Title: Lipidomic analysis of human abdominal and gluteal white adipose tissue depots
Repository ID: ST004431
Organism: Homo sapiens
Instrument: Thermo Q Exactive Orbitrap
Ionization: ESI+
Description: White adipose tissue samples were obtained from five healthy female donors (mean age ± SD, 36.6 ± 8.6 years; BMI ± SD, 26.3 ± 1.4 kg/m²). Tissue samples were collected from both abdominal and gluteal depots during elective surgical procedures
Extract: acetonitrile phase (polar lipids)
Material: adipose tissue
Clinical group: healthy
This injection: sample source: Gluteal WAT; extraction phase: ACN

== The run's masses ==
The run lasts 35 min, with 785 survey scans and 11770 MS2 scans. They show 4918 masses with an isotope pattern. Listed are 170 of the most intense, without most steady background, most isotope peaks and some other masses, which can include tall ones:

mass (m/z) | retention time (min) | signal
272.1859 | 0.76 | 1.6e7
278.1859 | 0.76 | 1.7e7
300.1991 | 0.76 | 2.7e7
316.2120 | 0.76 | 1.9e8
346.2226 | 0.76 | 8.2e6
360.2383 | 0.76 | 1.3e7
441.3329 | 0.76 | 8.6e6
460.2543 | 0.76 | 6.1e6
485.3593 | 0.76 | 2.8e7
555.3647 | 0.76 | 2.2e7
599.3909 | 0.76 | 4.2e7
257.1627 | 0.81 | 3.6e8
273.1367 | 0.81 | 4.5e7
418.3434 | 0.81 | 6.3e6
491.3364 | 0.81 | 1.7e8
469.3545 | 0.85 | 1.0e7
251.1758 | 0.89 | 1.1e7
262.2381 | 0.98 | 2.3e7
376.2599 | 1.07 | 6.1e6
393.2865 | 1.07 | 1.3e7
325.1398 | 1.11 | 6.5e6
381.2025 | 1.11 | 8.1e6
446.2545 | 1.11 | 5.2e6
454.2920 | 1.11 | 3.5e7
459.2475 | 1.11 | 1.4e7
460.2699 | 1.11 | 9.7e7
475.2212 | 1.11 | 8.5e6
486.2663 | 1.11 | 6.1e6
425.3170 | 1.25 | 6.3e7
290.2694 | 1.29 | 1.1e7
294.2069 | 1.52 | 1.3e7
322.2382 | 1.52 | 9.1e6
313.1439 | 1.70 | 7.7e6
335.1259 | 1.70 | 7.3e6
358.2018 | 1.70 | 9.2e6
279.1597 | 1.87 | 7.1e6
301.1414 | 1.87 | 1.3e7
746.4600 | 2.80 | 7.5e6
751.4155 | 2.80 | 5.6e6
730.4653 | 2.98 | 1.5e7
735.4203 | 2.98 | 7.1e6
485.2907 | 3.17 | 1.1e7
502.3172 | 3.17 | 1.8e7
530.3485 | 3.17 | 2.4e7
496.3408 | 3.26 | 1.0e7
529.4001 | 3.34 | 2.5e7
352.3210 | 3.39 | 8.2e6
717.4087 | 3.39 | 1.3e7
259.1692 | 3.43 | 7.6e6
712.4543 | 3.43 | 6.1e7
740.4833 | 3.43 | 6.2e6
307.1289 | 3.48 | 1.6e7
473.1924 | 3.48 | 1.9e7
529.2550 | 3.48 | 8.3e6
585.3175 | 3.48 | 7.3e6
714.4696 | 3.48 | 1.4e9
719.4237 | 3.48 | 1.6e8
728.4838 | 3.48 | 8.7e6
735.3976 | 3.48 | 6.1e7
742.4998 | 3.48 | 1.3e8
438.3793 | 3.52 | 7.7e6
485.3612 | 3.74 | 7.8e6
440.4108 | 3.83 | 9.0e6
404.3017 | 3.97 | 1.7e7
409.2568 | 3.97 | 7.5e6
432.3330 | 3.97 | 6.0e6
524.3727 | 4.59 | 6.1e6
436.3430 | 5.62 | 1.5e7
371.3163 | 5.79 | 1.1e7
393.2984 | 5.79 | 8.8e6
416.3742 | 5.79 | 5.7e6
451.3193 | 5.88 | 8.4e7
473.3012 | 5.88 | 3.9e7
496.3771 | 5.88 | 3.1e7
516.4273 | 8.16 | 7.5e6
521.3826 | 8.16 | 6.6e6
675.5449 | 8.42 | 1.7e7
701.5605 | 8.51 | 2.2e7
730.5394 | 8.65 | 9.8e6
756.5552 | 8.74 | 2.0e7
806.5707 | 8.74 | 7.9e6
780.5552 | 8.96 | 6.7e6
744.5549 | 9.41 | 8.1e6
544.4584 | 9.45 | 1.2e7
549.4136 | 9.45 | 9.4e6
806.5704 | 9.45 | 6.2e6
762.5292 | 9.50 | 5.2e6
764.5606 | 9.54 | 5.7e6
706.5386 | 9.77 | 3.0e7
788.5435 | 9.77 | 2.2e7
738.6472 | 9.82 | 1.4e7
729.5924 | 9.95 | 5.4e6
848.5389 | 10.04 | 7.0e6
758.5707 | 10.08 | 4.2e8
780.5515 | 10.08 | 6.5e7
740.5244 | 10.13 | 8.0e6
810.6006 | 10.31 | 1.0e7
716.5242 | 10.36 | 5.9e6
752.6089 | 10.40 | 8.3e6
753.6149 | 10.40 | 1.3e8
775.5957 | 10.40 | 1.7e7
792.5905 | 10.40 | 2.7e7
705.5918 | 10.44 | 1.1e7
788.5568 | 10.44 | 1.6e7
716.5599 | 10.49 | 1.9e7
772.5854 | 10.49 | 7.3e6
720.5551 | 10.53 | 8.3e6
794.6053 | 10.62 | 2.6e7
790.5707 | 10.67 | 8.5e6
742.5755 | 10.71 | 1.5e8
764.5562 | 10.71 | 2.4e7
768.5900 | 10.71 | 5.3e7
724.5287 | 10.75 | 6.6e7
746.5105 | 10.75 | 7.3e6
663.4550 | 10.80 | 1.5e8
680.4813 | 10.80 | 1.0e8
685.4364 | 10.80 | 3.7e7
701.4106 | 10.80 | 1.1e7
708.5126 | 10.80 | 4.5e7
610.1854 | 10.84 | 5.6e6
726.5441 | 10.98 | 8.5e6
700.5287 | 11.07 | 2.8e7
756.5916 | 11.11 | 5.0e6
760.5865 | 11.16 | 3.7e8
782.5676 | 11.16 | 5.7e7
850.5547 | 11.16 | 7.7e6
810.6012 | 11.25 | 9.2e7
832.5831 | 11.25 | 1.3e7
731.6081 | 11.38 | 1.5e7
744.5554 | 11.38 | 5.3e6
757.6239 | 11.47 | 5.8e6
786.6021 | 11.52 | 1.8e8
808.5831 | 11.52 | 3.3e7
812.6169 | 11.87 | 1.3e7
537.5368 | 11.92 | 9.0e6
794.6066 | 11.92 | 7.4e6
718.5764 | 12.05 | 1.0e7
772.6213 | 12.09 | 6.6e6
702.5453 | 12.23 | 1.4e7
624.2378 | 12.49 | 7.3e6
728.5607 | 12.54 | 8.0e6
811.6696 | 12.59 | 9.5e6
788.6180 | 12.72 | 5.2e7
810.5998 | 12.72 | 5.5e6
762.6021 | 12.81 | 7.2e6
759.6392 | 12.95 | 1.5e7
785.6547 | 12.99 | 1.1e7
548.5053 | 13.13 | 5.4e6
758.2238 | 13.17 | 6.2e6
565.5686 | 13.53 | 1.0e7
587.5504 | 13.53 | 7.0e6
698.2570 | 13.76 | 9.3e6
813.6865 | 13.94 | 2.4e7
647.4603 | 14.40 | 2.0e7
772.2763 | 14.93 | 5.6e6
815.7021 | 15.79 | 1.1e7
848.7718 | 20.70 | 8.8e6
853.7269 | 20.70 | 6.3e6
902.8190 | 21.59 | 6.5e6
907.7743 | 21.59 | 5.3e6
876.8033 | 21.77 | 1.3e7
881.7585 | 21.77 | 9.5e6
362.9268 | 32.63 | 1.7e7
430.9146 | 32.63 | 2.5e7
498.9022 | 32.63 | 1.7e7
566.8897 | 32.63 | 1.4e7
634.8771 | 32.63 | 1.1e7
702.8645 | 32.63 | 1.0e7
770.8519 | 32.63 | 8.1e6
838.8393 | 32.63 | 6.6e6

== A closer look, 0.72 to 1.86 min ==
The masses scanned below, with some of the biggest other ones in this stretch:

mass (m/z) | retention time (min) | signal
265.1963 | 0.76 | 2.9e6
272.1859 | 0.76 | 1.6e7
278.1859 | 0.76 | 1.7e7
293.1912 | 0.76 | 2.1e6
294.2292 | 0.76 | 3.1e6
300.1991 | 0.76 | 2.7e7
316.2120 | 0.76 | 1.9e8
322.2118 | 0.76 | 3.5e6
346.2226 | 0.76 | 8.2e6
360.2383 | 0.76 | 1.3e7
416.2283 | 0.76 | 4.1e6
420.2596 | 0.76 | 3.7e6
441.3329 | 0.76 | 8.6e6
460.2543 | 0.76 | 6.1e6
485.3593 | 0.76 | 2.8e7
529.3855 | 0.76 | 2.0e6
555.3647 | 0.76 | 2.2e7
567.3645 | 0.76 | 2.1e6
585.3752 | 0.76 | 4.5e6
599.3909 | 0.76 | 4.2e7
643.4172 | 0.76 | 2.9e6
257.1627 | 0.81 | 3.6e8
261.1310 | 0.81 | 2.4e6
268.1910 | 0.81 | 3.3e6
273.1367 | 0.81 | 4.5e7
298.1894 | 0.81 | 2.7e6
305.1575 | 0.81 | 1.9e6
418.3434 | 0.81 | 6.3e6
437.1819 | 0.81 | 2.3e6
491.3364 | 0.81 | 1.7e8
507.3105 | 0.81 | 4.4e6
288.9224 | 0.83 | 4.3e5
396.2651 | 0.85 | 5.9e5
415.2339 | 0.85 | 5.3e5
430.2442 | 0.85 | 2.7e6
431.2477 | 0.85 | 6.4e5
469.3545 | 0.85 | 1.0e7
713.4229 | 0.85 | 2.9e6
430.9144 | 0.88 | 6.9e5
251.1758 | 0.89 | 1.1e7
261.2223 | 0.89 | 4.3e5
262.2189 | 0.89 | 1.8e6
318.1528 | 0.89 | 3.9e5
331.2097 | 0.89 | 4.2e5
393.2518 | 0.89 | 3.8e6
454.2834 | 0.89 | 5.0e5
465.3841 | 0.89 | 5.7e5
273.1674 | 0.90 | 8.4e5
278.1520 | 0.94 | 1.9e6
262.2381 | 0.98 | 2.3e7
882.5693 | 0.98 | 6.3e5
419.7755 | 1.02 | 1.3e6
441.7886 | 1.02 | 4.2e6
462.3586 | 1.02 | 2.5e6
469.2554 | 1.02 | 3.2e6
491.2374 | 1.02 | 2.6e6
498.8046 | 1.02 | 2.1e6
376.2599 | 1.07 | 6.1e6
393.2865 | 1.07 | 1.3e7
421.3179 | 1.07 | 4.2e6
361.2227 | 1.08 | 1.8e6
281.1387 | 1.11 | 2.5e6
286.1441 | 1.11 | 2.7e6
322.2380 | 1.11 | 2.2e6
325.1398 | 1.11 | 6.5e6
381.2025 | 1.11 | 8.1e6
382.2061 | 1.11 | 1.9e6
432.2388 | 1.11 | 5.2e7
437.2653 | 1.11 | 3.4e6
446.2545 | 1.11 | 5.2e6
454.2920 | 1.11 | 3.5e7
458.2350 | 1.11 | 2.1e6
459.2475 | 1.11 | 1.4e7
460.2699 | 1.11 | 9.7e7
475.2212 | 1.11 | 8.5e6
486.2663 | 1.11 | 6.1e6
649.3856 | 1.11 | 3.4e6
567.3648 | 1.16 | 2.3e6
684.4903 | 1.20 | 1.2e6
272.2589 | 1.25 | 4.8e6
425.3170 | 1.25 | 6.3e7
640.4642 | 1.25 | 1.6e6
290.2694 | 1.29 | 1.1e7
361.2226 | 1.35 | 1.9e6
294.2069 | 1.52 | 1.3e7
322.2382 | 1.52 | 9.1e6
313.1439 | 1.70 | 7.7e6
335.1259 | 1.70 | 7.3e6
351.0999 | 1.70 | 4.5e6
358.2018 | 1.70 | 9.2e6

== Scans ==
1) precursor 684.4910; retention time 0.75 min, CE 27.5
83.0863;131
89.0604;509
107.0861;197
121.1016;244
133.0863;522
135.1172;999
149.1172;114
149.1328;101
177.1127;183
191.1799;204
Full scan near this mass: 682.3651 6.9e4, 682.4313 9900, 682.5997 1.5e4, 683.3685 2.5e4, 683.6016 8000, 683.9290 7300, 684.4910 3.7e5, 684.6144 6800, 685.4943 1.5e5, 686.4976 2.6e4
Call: Ion formula probably C34H70NO12+.
Assigned peaks:
  m/z 83.0863 C6H11+
  m/z 89.0604 C4H9O2+
  m/z 107.0861 C8H11+
  m/z 121.1016 C9H13+
  m/z 133.0863 C6H13O3+
  m/z 135.1172 C10H15+
  m/z 149.1172 C7H17O3+
  m/z 149.1328 C11H17+
  m/z 177.1127 C8H17O4+
  m/z 191.1799 C14H23+
Structure candidates for C34H66O12 [M+NH4]+, most likely first:
  0.35 CC(C)CC(C)(C#CC(C)(CC(C)C)OCCOCCOCCOCCOCCO)OCCOCCOCCOCCOCCO
  0.65 other

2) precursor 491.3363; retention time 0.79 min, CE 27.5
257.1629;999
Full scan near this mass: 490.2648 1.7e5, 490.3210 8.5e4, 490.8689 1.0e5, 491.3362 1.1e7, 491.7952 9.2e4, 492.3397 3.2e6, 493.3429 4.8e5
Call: Ion formula probably C28H44N4NaO2+.
Assigned peaks:
  m/z 257.1629 C14H22N2NaO+

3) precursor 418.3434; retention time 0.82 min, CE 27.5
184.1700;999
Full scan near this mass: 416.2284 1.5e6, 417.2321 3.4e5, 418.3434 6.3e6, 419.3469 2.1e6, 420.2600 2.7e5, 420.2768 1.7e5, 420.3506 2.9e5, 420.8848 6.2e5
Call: Ion formula probably C25H44N3O2+.
Assigned peaks:
  m/z 184.1700 C11H22NO+

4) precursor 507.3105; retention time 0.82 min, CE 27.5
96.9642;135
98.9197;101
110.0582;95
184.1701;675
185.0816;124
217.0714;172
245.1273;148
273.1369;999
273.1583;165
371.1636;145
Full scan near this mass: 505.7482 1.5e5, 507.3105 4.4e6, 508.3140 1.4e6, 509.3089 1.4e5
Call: Ion formula probably C28H44KN4O2+. This ion alone may not settle the call.
Assigned peaks:
  m/z 184.1701 C11H22NO+
  m/z 273.1369 C14H22KN2O+

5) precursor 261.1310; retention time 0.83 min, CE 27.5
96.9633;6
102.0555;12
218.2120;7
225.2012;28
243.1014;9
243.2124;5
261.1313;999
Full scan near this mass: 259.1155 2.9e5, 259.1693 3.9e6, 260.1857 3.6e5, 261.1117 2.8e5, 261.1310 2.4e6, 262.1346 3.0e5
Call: Ion formula probably C10H22NaO6+. This scan alone may not settle the call.

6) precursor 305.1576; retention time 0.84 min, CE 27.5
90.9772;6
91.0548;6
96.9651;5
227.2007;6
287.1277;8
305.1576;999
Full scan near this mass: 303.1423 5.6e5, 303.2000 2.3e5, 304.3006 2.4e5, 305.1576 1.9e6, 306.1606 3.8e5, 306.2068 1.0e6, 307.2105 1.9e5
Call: The ion is C12H26NaO7+. This scan alone may not settle the call.

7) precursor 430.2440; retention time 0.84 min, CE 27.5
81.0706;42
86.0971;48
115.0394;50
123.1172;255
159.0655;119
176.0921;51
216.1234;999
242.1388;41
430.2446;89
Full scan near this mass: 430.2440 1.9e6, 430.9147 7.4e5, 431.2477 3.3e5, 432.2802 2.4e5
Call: [M+H]+ of C21H35NO8, probably COC(=O)CCC(=O)OCCN1C(C)(C)CC(OC(=O)CCC(=O)OC)CC1(C)C.
Assigned peaks:
  m/z 81.0706 C6H9+
  m/z 86.0971 C5H12N+
  m/z 115.0394 C5H7O3+ (piece *C(=O)CCC(=O)OC)
  m/z 123.1172 C9H15+
  m/z 159.0655 C7H11O4+ (piece *CCOC(=O)CCC(=O)OC)
  m/z 176.0921 C7H14NO4+
  m/z 216.1234 C10H18NO4+
  m/z 242.1388 C12H20NO4+ (loss of C9H16O4)
  m/z 430.2446 C21H36NO8+ precursor
Structure candidates for C21H35NO8 [M+H]+, most likely first:
  0.77 COC(=O)CCC(=O)OCCN1C(C)(C)CC(OC(=O)CCC(=O)OC)CC1(C)C
  0.23 other

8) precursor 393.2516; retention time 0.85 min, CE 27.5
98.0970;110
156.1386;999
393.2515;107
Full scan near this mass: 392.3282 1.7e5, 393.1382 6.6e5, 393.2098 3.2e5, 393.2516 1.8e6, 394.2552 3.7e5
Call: Low-mass fragments fit 156.1386 C9H18NO+, 98.0970 C6H12N+. Formula candidates: C18H38N2O5P+, score 0.10.

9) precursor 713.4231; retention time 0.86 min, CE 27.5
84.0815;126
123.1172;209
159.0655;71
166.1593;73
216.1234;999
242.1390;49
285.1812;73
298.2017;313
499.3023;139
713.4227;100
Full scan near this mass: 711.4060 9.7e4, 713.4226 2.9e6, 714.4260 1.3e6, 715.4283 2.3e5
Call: Ion formula probably C36H61N2O12+.
Assigned peaks:
  m/z 84.0815 C5H10N+
  m/z 123.1172 C9H15+
  m/z 159.0655 C7H11O4+
  m/z 166.1593 C11H20N+
  m/z 216.1234 C10H18NO4+
  m/z 242.1390 C12H20NO4+
  m/z 285.1812 C14H25N2O4+
  m/z 298.2017 C16H28NO4+
  m/z 499.3023 C25H43N2O8+
  m/z 713.4227 C36H61N2O12+ precursor

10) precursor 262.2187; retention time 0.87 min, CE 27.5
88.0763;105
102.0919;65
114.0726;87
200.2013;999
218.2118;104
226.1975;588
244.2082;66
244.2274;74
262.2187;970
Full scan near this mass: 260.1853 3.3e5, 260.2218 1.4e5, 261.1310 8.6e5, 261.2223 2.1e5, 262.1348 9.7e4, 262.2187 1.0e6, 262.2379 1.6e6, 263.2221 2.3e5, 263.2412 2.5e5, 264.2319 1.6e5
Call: Neutral losses: 2 H2O to 226.1975. Low-mass fragments fit 102.0919 C5H12NO+, 88.0763 C4H10NO+. The spectrum may be mixed.

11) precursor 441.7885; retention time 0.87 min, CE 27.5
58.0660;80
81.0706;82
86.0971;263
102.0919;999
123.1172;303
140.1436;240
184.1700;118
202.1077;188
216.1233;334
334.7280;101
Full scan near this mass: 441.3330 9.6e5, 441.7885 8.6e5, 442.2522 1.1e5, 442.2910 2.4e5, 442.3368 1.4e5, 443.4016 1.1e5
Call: Likely multiply charged ion. This ion alone may not settle the call. The spectrum may be mixed.

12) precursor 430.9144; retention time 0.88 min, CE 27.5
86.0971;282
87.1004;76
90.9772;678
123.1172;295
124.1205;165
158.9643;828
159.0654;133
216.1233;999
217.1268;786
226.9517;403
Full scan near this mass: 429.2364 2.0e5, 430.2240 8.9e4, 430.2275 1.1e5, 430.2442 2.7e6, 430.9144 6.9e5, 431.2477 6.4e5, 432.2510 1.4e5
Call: Likely salt cluster ion. This ion alone may not settle the call.

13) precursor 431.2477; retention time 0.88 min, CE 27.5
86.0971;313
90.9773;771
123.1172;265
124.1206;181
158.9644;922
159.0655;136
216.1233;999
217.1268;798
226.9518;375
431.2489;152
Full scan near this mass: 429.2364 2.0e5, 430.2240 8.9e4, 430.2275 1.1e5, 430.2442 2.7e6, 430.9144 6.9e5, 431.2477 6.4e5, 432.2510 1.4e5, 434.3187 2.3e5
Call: The ion is C21H36NO8+. The selected precursor is its M+1 isotope peak. The spectrum may be mixed.

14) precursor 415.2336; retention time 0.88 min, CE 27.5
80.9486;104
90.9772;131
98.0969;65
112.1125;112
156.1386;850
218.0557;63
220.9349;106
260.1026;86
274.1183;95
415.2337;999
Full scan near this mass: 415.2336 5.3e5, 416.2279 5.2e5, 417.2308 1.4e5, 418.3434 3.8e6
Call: Low-mass fragments fit 156.1386 C9H18NO+, 112.1125 C7H14N+, 98.0969 C6H12N+.

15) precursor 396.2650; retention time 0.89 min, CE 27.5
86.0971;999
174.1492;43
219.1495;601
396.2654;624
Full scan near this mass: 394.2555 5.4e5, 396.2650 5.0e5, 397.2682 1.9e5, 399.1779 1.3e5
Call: Tentatively bis[2-(2,6-dimethylanilino)-2-oxoethyl]-diethylazanium, CC[N+](CC)(CC(=O)Nc1c(C)cccc1C)CC(=O)Nc1c(C)cccc1C (C24H34N3O2, [M]+).
Assigned peaks:
  m/z 86.0971 C5H12N+
  m/z 174.1492 C9H20NO2+
  m/z 219.1495 C13H19N2O+ (loss of C11H15NO)
  m/z 396.2654 C24H34N3O2+ precursor
Structure candidates for C24H34N3O2 [M]+, most likely first:
  0.61 bis[2-(2,6-dimethylanilino)-2-oxoethyl]-diethylazanium, CC[N+](CC)(CC(=O)Nc1c(C)cccc1C)CC(=O)Nc1c(C)cccc1C
  0.39 other

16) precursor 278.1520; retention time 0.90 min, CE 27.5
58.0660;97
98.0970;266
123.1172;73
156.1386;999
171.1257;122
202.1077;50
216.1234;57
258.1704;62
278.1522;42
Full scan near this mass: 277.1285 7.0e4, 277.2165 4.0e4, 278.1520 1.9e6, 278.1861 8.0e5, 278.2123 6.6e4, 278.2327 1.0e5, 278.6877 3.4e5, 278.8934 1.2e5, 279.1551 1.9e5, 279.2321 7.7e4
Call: Formula candidates: C12H25NO4P+, score 0.88. Under C12H25NO4P+: assigned ions: 156.1386 C9H18NO+, 123.1172 C9H15+, 98.0970 C6H12N+, 58.0660 C3H8N+.

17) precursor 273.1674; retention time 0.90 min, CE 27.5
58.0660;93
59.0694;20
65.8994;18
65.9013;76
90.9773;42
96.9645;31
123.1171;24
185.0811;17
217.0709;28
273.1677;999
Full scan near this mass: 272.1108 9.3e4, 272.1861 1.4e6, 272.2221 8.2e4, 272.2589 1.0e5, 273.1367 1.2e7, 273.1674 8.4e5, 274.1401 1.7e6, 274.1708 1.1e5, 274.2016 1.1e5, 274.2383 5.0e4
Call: The ion is C12H26NaO5+. This ion alone may not settle the call. The spectrum may be mixed.

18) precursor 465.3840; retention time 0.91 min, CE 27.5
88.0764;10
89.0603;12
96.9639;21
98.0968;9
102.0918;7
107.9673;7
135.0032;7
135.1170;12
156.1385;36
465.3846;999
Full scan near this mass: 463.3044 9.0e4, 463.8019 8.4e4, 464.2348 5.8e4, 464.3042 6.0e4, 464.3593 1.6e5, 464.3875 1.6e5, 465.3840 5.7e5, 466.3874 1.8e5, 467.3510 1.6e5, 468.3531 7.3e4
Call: Low-mass fragments fit 156.1385 C9H18NO+, 135.1170 C10H15+, 102.0918 C5H12NO+, 98.0968 C6H12N+, 89.0603 C4H9O2+, 88.0764 C4H10NO+.

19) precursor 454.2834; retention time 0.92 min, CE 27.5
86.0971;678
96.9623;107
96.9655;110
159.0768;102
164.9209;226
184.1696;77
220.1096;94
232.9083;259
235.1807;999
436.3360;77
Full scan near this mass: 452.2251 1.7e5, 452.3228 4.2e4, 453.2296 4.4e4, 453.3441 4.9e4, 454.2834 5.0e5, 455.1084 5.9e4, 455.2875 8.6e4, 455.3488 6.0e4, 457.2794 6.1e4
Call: Low-mass fragments fit 159.0768 C6H11N2O3+, 86.0971 C5H12N+.

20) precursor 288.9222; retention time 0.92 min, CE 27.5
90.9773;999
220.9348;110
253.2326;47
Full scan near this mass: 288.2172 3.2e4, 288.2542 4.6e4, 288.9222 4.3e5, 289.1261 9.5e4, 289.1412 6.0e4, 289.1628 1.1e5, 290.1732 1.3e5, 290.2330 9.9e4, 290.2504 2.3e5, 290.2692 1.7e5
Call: Likely inorganic or metal-containing ion.

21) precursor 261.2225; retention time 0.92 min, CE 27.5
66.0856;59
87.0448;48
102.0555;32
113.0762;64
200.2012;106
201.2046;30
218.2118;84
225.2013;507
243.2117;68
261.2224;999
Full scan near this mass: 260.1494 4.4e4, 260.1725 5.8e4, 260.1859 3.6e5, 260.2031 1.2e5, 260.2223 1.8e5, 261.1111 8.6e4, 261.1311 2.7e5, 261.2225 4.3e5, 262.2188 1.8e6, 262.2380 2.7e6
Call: Neutral losses: H2O to 243.2117, 2 H2O to 225.2013.

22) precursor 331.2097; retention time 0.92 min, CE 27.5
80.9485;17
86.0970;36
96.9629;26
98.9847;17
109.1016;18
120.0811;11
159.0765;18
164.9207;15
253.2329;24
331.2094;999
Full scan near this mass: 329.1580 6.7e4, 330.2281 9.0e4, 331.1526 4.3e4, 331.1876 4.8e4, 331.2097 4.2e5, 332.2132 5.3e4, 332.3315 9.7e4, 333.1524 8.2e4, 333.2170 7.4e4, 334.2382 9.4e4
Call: Low-mass fragments fit 120.0811 C8H10N+, 109.1016 C8H13+, 86.0970 C5H12N+.

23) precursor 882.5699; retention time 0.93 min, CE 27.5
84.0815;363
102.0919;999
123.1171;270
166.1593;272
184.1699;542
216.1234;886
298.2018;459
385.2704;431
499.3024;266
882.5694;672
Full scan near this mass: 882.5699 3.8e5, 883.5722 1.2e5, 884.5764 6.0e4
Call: Low-mass fragments fit 166.1593 C11H20N+, 123.1171 C9H15+, 102.0919 C5H12NO+, 84.0815 C5H10N+.

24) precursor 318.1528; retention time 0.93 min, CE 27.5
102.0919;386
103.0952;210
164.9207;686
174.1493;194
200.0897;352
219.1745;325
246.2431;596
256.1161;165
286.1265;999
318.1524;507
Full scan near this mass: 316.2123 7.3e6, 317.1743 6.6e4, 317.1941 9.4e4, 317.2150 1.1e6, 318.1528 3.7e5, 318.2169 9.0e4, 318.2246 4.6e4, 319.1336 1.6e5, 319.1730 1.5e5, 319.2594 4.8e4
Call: Neutral losses: CH4O to 286.1265. Low-mass fragments fit 174.1493 C9H20NO2+, 102.0919 C5H12NO+.

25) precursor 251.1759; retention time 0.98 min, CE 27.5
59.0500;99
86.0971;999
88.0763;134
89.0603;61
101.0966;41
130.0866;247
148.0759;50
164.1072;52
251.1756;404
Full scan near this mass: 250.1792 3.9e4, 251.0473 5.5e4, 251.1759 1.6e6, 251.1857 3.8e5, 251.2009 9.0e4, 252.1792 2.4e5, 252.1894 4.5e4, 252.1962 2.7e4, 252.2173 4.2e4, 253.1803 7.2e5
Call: Neutral formula C14H22N2O2 ([M+H]+); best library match Lidocaine-N-Oxide, SMILES C(C)[N+]([O-])(CC)CC(=O)Nc1c(C)cccc1C.
Assigned peaks:
  m/z 86.0971 C5H12N+ (loss of C9H11NO2)
  m/z 88.0763 C4H10NO+ (piece *[N+]([O-])(CC)CC)
  m/z 130.0866 C6H12NO2+ (piece *C(=O)C[N+]([O-])(CC)CC)
  m/z 148.0759 C9H10NO+ (piece *C(=O)Nc1c(C)cccc1C)
  m/z 164.1072 C10H14NO+ (piece *CC(=O)Nc1c(C)cccc1C)
  m/z 251.1756 C14H23N2O2+ precursor

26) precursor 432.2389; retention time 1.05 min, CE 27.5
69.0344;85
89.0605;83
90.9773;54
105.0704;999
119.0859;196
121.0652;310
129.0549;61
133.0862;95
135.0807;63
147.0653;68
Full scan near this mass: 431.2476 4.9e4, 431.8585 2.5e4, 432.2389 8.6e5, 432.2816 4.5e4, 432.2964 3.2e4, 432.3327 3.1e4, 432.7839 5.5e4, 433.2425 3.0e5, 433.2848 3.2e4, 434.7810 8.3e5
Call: Likely formula C24H30O6 ([M+NH4]+, ion C24H34NO6+).
Assigned peaks:
  m/z 69.0344 C4H5O+
  m/z 105.0704 C8H9+
  m/z 119.0859 C9H11+
  m/z 121.0652 C8H9O+
  m/z 129.0549 C6H9O3+
  m/z 135.0807 C9H11O+
  m/z 147.0653 C6H11O4+

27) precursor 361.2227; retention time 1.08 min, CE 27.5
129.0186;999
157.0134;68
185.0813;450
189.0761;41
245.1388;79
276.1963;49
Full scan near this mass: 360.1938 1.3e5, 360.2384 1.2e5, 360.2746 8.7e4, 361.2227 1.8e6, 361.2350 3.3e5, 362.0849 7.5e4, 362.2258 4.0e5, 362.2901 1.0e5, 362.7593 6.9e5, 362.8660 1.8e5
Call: Tributyl citrate, C18H32O7, [M+H]+, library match (level 2). SMILES CCCCOC(=O)CC(O)(CC(=O)OCCCC)C(=O)OCCCC.
Assigned peaks:
  m/z 129.0186 C5H5O4+
  m/z 157.0134 C6H5O5+
  m/z 185.0813 C9H13O4+ (loss of C9H20O3)

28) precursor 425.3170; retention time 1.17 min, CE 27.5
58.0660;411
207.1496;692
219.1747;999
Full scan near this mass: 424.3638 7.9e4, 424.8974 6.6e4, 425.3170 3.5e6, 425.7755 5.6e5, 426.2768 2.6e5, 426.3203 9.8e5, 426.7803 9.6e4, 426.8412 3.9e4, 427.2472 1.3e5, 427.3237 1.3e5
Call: The ion is C27H41N2O2+.
Assigned peaks:
  m/z 58.0660 C3H8N+
  m/z 207.1496 C12H19N2O+
  m/z 219.1747 C15H23O+
Structure candidates for C27H40N2O2 [M+H]+, most likely first:
  0.12 CCN(CC(=O)Nc1c(C)cccc1C)Cc1cc(C(C)(C)C)c(O)c(C(C)(C)C)c1 (in silico)
  0.88 other

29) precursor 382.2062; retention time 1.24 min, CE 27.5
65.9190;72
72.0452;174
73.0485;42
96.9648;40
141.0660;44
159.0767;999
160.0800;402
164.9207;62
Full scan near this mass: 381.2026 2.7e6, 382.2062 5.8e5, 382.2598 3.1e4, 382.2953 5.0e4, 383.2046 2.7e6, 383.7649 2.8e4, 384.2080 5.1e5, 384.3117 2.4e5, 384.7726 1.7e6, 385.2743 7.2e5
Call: Likely formula C19H28N2O6 ([M+H]+, ion C19H29N2O6+). The selected precursor is its M+1 isotope peak.

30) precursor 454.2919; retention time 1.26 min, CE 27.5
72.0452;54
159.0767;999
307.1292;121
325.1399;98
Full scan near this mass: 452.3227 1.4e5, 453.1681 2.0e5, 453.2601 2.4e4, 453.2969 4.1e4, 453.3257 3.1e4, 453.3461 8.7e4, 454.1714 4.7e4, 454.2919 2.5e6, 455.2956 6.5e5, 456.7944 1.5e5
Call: Likely formula C23H36N2O6 ([M+NH4]+, ion C23H40N3O6+).
Assigned peaks:
  m/z 72.0452 C3H6NO+
  m/z 159.0767 C6H11N2O3+
  m/z 325.1399 C15H21N2O6+ (loss of C8H19N)
Structure candidates for C23H36N2O6 [M+NH4]+, most likely first:
  0.23 CC(C)(C)c1cc(CCC(=O)OCCNC(=O)C(=O)NCCO)cc(C(C)(C)C)c1O (in silico)
  0.77 other

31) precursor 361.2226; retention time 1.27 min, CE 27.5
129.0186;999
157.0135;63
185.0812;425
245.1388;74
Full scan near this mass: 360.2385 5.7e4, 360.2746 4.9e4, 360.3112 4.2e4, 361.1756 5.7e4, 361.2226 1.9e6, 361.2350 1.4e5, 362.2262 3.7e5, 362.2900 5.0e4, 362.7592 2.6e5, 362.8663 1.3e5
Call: Neutral formula C18H32O7 ([M+H]+); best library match Tributyl citrate, SMILES C(C)CCOC(=O)CC(O)(CC(=O)OCCCC)C(=O)OCCCC.
Assigned peaks:
  m/z 129.0186 C5H5O4+
  m/z 157.0135 C6H5O5+
  m/z 185.0812 C9H13O4+ (loss of C9H20O3)

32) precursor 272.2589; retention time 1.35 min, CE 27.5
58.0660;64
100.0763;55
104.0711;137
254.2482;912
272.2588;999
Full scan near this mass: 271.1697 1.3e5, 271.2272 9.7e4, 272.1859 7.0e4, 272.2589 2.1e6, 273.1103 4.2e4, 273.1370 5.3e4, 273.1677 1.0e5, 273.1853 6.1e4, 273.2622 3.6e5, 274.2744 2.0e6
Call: Likely formula C16H33NO2 ([M+H]+, ion C16H34NO2+).
Assigned peaks:
  m/z 58.0660 C3H8N+
  m/z 100.0763 C5H10NO+ (loss of C11H24O)
  m/z 104.0711 C4H10NO2+ (loss of C12H24)
  m/z 254.2482 C16H32NO+ (loss of H2O)
  m/z 272.2588 C16H34NO2+ precursor
Structure candidates for C16H33NO2 [M+H]+, most likely first:
  0.11 CCCCCCCCCCCCN1CCOC(O)C1 (in silico)
  0.89 other

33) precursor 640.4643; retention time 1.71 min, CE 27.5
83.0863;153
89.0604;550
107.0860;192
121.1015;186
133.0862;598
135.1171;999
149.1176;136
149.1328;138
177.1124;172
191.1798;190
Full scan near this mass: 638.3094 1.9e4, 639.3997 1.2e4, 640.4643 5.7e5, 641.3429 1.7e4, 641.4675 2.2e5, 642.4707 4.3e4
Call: Ion formula probably C32H66NO11+. This spectrum alone may not be enough to confirm it.
Assigned peaks:
  m/z 83.0863 C6H11+
  m/z 89.0604 C4H9O2+
  m/z 107.0860 C8H11+
  m/z 121.1015 C9H13+
  m/z 133.0862 C6H13O3+
  m/z 135.1171 C10H15+
  m/z 149.1176 C7H17O3+
  m/z 149.1328 C11H17+
  m/z 177.1124 C8H17O4+
  m/z 191.1798 C14H23+

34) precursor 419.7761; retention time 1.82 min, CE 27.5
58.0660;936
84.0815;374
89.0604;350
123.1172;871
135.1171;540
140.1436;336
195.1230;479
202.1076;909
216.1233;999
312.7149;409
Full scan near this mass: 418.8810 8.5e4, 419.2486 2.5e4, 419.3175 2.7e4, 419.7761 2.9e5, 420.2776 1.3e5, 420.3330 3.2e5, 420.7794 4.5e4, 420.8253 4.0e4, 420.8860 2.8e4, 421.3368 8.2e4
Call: Low-mass fragments fit 140.1436 C9H18N+, 135.1171 C10H15+, 123.1172 C9H15+, 89.0604 C4H9O2+, 84.0815 C5H10N+.

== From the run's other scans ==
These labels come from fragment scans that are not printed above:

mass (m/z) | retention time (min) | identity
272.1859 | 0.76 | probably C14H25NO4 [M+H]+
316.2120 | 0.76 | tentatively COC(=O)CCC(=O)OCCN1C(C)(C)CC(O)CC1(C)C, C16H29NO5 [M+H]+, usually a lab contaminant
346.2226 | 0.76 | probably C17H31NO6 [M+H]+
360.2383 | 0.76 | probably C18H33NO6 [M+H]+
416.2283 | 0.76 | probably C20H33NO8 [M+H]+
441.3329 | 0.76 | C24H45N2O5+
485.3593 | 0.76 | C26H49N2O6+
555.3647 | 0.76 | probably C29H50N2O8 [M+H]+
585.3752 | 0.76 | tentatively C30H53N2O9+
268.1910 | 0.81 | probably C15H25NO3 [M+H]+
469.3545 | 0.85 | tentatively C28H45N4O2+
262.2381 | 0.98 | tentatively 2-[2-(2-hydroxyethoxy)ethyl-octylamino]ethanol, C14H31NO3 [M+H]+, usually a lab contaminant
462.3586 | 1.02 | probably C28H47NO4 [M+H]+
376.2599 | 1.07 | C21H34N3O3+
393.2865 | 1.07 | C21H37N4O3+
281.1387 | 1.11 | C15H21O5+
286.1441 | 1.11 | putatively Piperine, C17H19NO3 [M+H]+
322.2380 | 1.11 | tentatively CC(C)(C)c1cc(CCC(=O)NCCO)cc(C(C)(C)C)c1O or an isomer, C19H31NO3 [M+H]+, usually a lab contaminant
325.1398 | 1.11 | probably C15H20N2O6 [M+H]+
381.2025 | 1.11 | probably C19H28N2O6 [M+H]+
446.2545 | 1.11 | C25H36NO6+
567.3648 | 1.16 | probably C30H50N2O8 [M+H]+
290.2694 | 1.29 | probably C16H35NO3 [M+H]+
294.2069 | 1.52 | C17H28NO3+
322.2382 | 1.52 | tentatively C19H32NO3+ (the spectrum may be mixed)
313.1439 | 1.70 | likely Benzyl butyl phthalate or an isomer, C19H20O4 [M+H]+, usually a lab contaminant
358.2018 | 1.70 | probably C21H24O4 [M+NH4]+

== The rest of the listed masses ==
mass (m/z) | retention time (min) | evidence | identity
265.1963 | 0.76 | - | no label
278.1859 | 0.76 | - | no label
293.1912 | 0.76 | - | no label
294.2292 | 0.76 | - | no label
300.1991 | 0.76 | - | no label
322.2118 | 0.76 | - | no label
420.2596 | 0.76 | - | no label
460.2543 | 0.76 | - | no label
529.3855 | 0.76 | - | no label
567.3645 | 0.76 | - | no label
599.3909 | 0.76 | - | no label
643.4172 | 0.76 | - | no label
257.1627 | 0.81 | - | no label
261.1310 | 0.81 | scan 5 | tentatively C10H22NaO6+, in a PEG-type series, so probably a contaminant
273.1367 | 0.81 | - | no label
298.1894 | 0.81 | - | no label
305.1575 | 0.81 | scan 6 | probably C12H26NaO7+, in a PEG-type series, so probably a contaminant
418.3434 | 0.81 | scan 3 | tentatively C25H44N3O2+
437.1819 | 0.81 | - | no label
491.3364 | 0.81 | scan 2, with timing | probably [M+Na]+ of the molecule that gives 469.3545 (tentatively C28H44N4O2)
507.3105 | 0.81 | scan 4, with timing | probably [M+K]+ of the molecule that gives 469.3545 (tentatively C28H44N4O2)
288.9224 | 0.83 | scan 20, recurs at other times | probably an inorganic or metal-containing ion (perhaps background, or a peak's tail)
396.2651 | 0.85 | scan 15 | tentatively bis[2-(2,6-dimethylanilino)-2-oxoethyl]-diethylazanium, C24H34N3O2 [M]+
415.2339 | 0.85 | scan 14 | no label
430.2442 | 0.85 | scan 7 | likely COC(=O)CCC(=O)OCCN1C(C)(C)CC(OC(=O)CCC(=O)OC)CC1(C)C, C21H35NO8 [M+H]+, usually a lab contaminant
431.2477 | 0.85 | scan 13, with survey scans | probably an isotope peak of 430.2442
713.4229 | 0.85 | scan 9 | tentatively C36H61N2O12+
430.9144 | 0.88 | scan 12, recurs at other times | probably a salt cluster ion (perhaps background, or a peak's tail)
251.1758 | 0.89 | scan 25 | putatively Lidocaine-N-Oxide, C14H22N2O2 [M+H]+
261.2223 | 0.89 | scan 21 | no label
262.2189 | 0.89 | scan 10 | no label
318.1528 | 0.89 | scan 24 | no label
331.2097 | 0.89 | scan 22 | no label
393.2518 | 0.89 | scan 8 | no label
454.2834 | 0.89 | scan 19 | no label
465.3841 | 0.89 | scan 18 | no label
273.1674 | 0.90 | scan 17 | probably C12H26NaO5+ (the spectrum may be mixed)
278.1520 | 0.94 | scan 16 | no label
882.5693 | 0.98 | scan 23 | no label
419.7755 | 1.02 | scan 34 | no label
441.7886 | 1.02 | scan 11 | probably a multiply charged ion
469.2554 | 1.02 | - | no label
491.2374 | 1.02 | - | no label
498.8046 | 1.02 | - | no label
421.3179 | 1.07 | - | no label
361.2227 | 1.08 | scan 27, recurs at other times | putatively Tributyl citrate, C18H32O7 [M+H]+, usually a lab contaminant (perhaps background, or a peak's tail)
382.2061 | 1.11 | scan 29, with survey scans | probably an isotope peak of 381.2025
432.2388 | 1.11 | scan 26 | probably C24H30O6 [M+NH4]+
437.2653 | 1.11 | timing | probably [M+H]+ of the molecule that gives 454.2920 (C23H36N2O6)
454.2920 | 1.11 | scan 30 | probably C23H36N2O6 [M+NH4]+
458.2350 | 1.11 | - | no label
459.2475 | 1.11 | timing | probably [M+Na]+ of the molecule that gives 454.2920 (C23H36N2O6)
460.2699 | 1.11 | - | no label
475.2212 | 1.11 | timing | probably [M+K]+ of the molecule that gives 454.2920 (C23H36N2O6)
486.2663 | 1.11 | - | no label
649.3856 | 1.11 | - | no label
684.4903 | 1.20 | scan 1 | tentatively C34H70NO12+
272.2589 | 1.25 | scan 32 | probably C16H33NO2 [M+H]+
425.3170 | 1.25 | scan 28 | C27H41N2O2+
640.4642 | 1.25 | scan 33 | tentatively C32H66NO11+
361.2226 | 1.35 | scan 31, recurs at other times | putatively Tributyl citrate, C18H32O7 [M+H]+, usually a lab contaminant (perhaps background, or a peak's tail)
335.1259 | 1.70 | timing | probably [M+Na]+ of the molecule that gives 313.1439 (likely Benzyl butyl phthalate or an isomer), usually a lab contaminant
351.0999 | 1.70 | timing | probably [M+K]+ of the molecule that gives 313.1439 (likely Benzyl butyl phthalate or an isomer), usually a lab contaminant

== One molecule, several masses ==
- At 0.85 min, 3 masses probably come from one molecule, C28H44N4O2: 469.3545 [M+H]+, 491.3364 [M+Na]+ and 507.3105 [M+K]+.
- At 1.11 min, 4 masses probably come from one molecule, C23H36N2O6: 454.2920 [M+NH4]+, 437.2653 [M+H]+, 459.2475 [M+Na]+ and 475.2212 [M+K]+.
- At 1.70 min, 3 masses probably come from one molecule, likely Benzyl butyl phthalate or an isomer (C19H20O4), usually a lab contaminant: 313.1439 [M+H]+, 335.1259 [M+Na]+ and 351.0999 [M+K]+.